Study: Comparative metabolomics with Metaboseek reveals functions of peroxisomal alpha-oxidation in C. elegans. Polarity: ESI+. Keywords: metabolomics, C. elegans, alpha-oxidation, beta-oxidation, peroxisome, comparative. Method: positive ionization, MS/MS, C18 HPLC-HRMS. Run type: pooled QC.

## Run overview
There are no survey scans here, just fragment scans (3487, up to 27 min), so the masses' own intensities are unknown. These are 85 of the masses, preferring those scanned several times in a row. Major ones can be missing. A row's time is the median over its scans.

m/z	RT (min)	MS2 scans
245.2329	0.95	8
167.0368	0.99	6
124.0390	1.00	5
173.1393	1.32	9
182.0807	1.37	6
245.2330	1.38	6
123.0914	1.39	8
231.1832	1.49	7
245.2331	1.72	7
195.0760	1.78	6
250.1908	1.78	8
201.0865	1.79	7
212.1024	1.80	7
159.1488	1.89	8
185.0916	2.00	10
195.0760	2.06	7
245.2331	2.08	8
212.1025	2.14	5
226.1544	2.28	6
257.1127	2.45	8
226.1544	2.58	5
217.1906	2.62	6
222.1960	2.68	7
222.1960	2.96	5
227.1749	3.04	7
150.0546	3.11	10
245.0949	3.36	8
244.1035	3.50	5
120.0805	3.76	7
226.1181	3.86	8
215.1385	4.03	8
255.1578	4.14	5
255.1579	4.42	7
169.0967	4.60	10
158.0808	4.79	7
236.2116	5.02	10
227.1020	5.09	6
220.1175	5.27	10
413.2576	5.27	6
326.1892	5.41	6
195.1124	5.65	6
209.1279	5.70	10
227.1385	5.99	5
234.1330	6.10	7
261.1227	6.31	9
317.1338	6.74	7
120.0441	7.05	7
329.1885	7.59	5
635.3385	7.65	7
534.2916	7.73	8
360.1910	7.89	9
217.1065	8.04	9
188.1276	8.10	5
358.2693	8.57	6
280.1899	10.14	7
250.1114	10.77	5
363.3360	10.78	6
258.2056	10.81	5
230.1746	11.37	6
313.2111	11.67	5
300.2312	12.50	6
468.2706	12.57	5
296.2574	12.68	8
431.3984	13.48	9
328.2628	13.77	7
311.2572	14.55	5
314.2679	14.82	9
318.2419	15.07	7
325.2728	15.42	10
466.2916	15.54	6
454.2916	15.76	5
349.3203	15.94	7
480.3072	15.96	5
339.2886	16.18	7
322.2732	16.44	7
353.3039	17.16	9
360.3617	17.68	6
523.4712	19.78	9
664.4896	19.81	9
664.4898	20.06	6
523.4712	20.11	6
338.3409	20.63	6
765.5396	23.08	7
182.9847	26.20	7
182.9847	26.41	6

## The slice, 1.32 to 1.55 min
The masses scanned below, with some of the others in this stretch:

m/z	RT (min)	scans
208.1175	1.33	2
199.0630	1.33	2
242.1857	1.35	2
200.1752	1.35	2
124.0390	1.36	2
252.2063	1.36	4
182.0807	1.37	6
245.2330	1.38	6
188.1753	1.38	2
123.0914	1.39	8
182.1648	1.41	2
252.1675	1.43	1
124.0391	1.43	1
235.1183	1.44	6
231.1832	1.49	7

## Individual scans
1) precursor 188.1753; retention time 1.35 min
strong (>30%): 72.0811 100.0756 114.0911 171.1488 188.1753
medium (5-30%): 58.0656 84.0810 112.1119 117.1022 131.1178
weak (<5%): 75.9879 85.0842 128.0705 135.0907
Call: Best structure, with high confidence: N8-Acetylspermidine, CC(=O)NCCCCNCCCN (C9H21N3O, [M+H]+). Class: Carboximidic acids and derivatives.
Structure candidates for C9H21N3O [M+H]+, most likely first: N8-Acetylspermidine, CC(=O)NCCCCNCCCN, p=0.95; not listed, p=0.05
Peak assignments: m/z 188.1753 precursor; m/z 171.1488 C9H19N2O+ (NH3 lost); m/z 131.1178 C6H15N2O+ (C3H7N lost); m/z 117.1022 C5H13N2O+ (C4H9N lost); m/z 114.0911 C6H12NO+ (C3H10N2 lost); m/z 112.1119 C7H14N+ (C2H8N2O lost); m/z 100.0756 C5H10NO+ (C4H12N2 lost); m/z 84.0810 C5H10N+ (C4H12N2O lost); m/z 72.0811 C4H10N+ (C5H12N2O lost); m/z 58.0656 C3H8N+ (C6H14N2O lost)

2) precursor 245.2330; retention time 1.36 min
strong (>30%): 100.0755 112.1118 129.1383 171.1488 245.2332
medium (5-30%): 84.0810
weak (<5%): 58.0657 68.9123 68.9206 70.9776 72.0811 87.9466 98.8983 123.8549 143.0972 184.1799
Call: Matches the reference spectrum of N1-acetylspermine. Formula C12H28N4O, ion [M+H]+, structure CC(O)=NCCCNCCCCNCCCN. (Carboxylic acids and derivatives).
Peak assignments: m/z 245.2332 precursor; m/z 171.1488 C9H19N2O+ (C3H10N2 lost); m/z 129.1383 C7H17N2+ (C5H12N2O lost); m/z 112.1118 C7H14N+ (C5H15N3O lost); m/z 100.0755 C5H10NO+ (C7H19N3 lost); m/z 84.0810 C5H10N+ (C7H19N3O lost); m/z 72.0811 C4H10N+ (C8H19N3O lost); m/z 58.0657 C3H8N+ (C9H21N3O lost)

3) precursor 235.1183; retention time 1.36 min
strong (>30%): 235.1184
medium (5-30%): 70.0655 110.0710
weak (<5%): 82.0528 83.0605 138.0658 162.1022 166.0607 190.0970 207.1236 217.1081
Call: [M+H]+ of Cyclo(his-pro) (C11H14N4O2); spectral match. O=C1NC(Cc2cnc[nH]2)C(=O)N2CCCC12. Class: Organic acids and derivatives / Carboxylic acids and derivatives.
Peak assignments: m/z 235.1184 precursor; m/z 217.1081 C11H13N4O+ (H2O lost); m/z 207.1236 C10H15N4O+ (CO lost); m/z 190.0970 C10H12N3O+ (CH3NO lost); m/z 166.0607 C7H8N3O2+ (C4H7N lost); m/z 162.1022 C9H12N3+ (C2H3NO2 lost); m/z 138.0658 C6H8N3O+ (C5H7NO lost); m/z 110.0710 C5H8N3+ (C6H7NO2 lost); m/z 70.0655 C4H8N+ (C7H7N3O2 lost)

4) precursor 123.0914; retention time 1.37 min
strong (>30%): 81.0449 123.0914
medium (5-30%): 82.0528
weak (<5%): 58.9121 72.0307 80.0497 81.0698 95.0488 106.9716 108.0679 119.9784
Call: C7H11N2+; most likely C7H10N2 as [M+H]+. No structure assigned.
Peak assignments: m/z 123.0914 precursor; m/z 108.0679 C6H8N2+•; m/z 81.0698 C6H9+ (CH2N2 lost); m/z 81.0449 C4H5N2+ (C3H6 lost); m/z 80.0497 C5H6N+ (C2H5N lost)

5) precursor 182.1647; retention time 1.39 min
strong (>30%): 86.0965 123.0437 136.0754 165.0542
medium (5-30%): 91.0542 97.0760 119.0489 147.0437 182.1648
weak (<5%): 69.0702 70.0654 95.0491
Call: Composition C10H20N3+; not identified further. Another ion of the same compound would help confirm this. Some main peaks are unassigned, so the spectrum may be mixed.

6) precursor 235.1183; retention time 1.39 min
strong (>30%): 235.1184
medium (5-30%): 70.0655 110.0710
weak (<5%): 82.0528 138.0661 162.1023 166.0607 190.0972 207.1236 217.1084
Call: C11H14N4O2, seen as [M+H]+. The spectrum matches Cyclo(his-pro), O=C1NC(Cc2cnc[nH]2)C(=O)N2CCCC12 (MSI level 2). Belongs to Organic acids and derivatives > Carboxylic acids and derivatives.
Peak assignments: m/z 235.1184 precursor; m/z 217.1084 C11H13N4O+ (H2O lost); m/z 207.1236 C10H15N4O+ (CO lost); m/z 190.0972 C10H12N3O+ (CH3NO lost); m/z 166.0607 C7H8N3O2+ (C4H7N lost); m/z 162.1023 C9H12N3+ (C2H3NO2 lost); m/z 138.0661 C6H8N3O+ (C5H7NO lost); m/z 110.0710 C5H8N3+ (C6H7NO2 lost); m/z 70.0655 C4H8N+ (C7H7N3O2 lost)

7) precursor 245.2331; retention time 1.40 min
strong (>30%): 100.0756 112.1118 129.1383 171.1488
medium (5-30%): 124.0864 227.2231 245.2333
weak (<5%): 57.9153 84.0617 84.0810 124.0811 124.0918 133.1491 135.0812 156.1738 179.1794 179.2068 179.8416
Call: [M+H]+, C12H28N4O, CC(O)=NCCCNCCCCNCCCN, N1-acetylspermine [level 2]. (Organic acids and derivatives > Carboxylic acids and derivatives).
Peak assignments: m/z 245.2333 precursor; m/z 227.2231 C12H27N4+ (H2O lost); m/z 171.1488 C9H19N2O+ (C3H10N2 lost); m/z 129.1383 C7H17N2+ (C5H12N2O lost); m/z 112.1118 C7H14N+ (C5H15N3O lost); m/z 100.0756 C5H10NO+ (C7H19N3 lost); m/z 84.0810 C5H10N+ (C7H19N3O lost)

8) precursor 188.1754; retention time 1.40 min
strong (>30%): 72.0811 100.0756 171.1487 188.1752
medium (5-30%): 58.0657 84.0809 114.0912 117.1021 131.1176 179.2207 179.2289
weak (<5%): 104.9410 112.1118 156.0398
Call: Best structure, with high confidence: N8-Acetylspermidine, CC(=O)NCCCCNCCCN (C9H21N3O, [M+H]+). Class: Carboximidic acids and derivatives.
Structure candidates for C9H21N3O [M+H]+, most likely first: N8-Acetylspermidine, CC(=O)NCCCCNCCCN, p=0.94; not listed, p=0.06
Peak assignments: m/z 188.1752 precursor; m/z 171.1487 C9H19N2O+ (NH3 lost); m/z 131.1176 C6H15N2O+ (C3H7N lost); m/z 117.1021 C5H13N2O+ (C4H9N lost); m/z 114.0912 C6H12NO+ (C3H10N2 lost); m/z 112.1118 C7H14N+ (C2H8N2O lost); m/z 100.0756 C5H10NO+ (C4H12N2 lost); m/z 84.0809 C5H10N+ (C4H12N2O lost); m/z 72.0811 C4H10N+ (C5H12N2O lost); m/z 58.0657 C3H8N+ (C6H14N2O lost)

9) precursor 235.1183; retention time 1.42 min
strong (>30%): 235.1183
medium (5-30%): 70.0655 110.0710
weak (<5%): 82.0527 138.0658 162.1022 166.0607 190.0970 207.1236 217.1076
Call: [M+H]+, C11H14N4O2, O=C1NC(Cc2cnc[nH]2)C(=O)N2CCCC12, Cyclo(his-pro) [level 2]. Compound class: Organic acids and derivatives > Carboxylic acids and derivatives.
Peak assignments: m/z 235.1183 precursor; m/z 217.1076 C11H13N4O+ (H2O lost); m/z 207.1236 C10H15N4O+ (CO lost); m/z 190.0970 C10H12N3O+ (CH3NO lost); m/z 166.0607 C7H8N3O2+ (C4H7N lost); m/z 162.1022 C9H12N3+ (C2H3NO2 lost); m/z 138.0658 C6H8N3O+ (C5H7NO lost); m/z 110.0710 C5H8N3+ (C6H7NO2 lost); m/z 70.0655 C4H8N+ (C7H7N3O2 lost)

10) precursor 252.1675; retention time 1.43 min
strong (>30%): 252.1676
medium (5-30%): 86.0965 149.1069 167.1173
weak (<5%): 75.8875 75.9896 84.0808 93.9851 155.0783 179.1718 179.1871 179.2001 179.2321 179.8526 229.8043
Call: Low-mass fragments fit 86.0965 C5H12N+, 84.0808 C5H10N+. Commonly read as 86.0965 (leucine or isoleucine immonium), though other structures fit.

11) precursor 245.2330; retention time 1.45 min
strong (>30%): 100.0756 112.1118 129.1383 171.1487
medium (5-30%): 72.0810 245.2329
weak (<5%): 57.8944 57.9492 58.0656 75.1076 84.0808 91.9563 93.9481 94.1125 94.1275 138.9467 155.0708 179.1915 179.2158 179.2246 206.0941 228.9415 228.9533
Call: Neutral formula C12H28N4O ([M+H]+); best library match N1-acetylspermine, SMILES C(C)(O)=NCCCNCCCCNCCCN. Belongs to Organic acids and derivatives / Carboxylic acids and derivatives.
Peak assignments: m/z 245.2329 precursor; m/z 171.1487 C9H19N2O+ (C3H10N2 lost); m/z 129.1383 C7H17N2+ (C5H12N2O lost); m/z 112.1118 C7H14N+ (C5H15N3O lost); m/z 100.0756 C5H10NO+ (C7H19N3 lost); m/z 84.0808 C5H10N+ (C7H19N3O lost); m/z 72.0810 C4H10N+ (C8H19N3O lost); m/z 58.0656 C3H8N+ (C9H21N3O lost)

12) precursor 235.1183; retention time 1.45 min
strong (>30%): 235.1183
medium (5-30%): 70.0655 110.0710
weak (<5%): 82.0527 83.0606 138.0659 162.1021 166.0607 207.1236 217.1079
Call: Level 2: Cyclo(his-pro) | C11H14N4O2 | [M+H]+ | O=C1NC(Cc2cnc[nH]2)C(=O)N2CCCC12. (Carboxylic acids and derivatives).
Peak assignments: m/z 235.1183 precursor; m/z 217.1079 C11H13N4O+ (H2O lost); m/z 207.1236 C10H15N4O+ (CO lost); m/z 166.0607 C7H8N3O2+ (C4H7N lost); m/z 162.1021 C9H12N3+ (C2H3NO2 lost); m/z 138.0659 C6H8N3O+ (C5H7NO lost); m/z 110.0710 C5H8N3+ (C6H7NO2 lost); m/z 70.0655 C4H8N+ (C7H7N3O2 lost)

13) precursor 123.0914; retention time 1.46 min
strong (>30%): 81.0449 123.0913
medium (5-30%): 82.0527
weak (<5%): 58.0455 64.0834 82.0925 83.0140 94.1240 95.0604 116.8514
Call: C7H11N2+; most likely C7H10N2 as [M+H]+. No structure assigned.
Peak assignments: m/z 123.0913 precursor; m/z 95.0604 C5H7N2+ (C2H4 lost); m/z 81.0449 C4H5N2+ (C3H6 lost)

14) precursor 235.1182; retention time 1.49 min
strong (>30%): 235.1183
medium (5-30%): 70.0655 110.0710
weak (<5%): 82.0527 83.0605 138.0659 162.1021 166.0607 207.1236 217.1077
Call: [M+H]+, C11H14N4O2, O=C1NC(Cc2cnc[nH]2)C(=O)N2CCCC12, Cyclo(his-pro) [level 2]. Belongs to Organic acids and derivatives / Carboxylic acids and derivatives.
Peak assignments: m/z 235.1183 precursor; m/z 217.1077 C11H13N4O+ (H2O lost); m/z 207.1236 C10H15N4O+ (CO lost); m/z 166.0607 C7H8N3O2+ (C4H7N lost); m/z 162.1021 C9H12N3+ (C2H3NO2 lost); m/z 138.0659 C6H8N3O+ (C5H7NO lost); m/z 110.0710 C5H8N3+ (C6H7NO2 lost); m/z 70.0655 C4H8N+ (C7H7N3O2 lost)

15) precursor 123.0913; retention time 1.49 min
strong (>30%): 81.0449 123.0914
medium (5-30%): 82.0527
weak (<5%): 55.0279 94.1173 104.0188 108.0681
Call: C7H11N2+; most likely C7H10N2 as [M+H]+. No structure assigned.
Peak assignments: m/z 123.0914 precursor; m/z 108.0681 C6H8N2+•; m/z 81.0449 C4H5N2+ (C3H6 lost)

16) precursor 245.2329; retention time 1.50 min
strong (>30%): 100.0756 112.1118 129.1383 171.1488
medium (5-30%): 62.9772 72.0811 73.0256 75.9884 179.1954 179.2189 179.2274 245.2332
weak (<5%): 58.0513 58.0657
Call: C12H28N4O, seen as [M+H]+. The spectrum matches N1-acetylspermine, C(N)CCNCCCCNCCCN=C(C)O (MSI level 2). Class: Carboxylic acids and derivatives.
Peak assignments: m/z 245.2332 precursor; m/z 171.1488 C9H19N2O+ (C3H10N2 lost); m/z 129.1383 C7H17N2+ (C5H12N2O lost); m/z 112.1118 C7H14N+ (C5H15N3O lost); m/z 100.0756 C5H10NO+ (C7H19N3 lost); m/z 72.0811 C4H10N+ (C8H19N3O lost); m/z 58.0657 C3H8N+ (C9H21N3O lost)

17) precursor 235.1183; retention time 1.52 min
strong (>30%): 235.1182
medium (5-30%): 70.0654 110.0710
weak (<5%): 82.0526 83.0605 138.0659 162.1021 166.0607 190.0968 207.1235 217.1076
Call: [M+H]+ of Cyclo(his-pro) (C11H14N4O2); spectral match. O=C1NC(Cc2cnc[nH]2)C(=O)N2CCCC12. Compound class: Organic acids and derivatives > Carboxylic acids and derivatives.
Peak assignments: m/z 235.1182 precursor; m/z 217.1076 C11H13N4O+ (H2O lost); m/z 207.1235 C10H15N4O+ (CO lost); m/z 190.0968 C10H12N3O+ (CH3NO lost); m/z 166.0607 C7H8N3O2+ (C4H7N lost); m/z 162.1021 C9H12N3+ (C2H3NO2 lost); m/z 138.0659 C6H8N3O+ (C5H7NO lost); m/z 110.0710 C5H8N3+ (C6H7NO2 lost); m/z 70.0654 C4H8N+ (C7H7N3O2 lost)

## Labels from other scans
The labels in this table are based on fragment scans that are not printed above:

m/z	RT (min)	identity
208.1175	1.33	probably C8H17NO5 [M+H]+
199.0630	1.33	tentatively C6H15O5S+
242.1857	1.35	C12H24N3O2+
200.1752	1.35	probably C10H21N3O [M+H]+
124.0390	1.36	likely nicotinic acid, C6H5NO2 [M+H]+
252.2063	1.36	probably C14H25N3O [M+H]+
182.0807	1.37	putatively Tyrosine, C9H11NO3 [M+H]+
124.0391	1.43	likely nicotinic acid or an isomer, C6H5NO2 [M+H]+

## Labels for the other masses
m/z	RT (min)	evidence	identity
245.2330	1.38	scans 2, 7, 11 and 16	putatively N1-acetylspermine, C12H28N4O [M+H]+
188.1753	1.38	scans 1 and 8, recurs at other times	N8-Acetylspermidine, C9H21N3O [M+H]+ (perhaps background, or a peak's tail)
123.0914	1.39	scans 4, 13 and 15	probably C7H10N2 [M+H]+
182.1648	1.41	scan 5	probably C10H20N3+ (the spectrum may be mixed)
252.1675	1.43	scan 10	unlabelled
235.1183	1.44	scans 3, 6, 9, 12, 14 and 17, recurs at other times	putatively Cyclo(his-pro), C11H14N4O2 [M+H]+ (perhaps background, or a peak's tail)
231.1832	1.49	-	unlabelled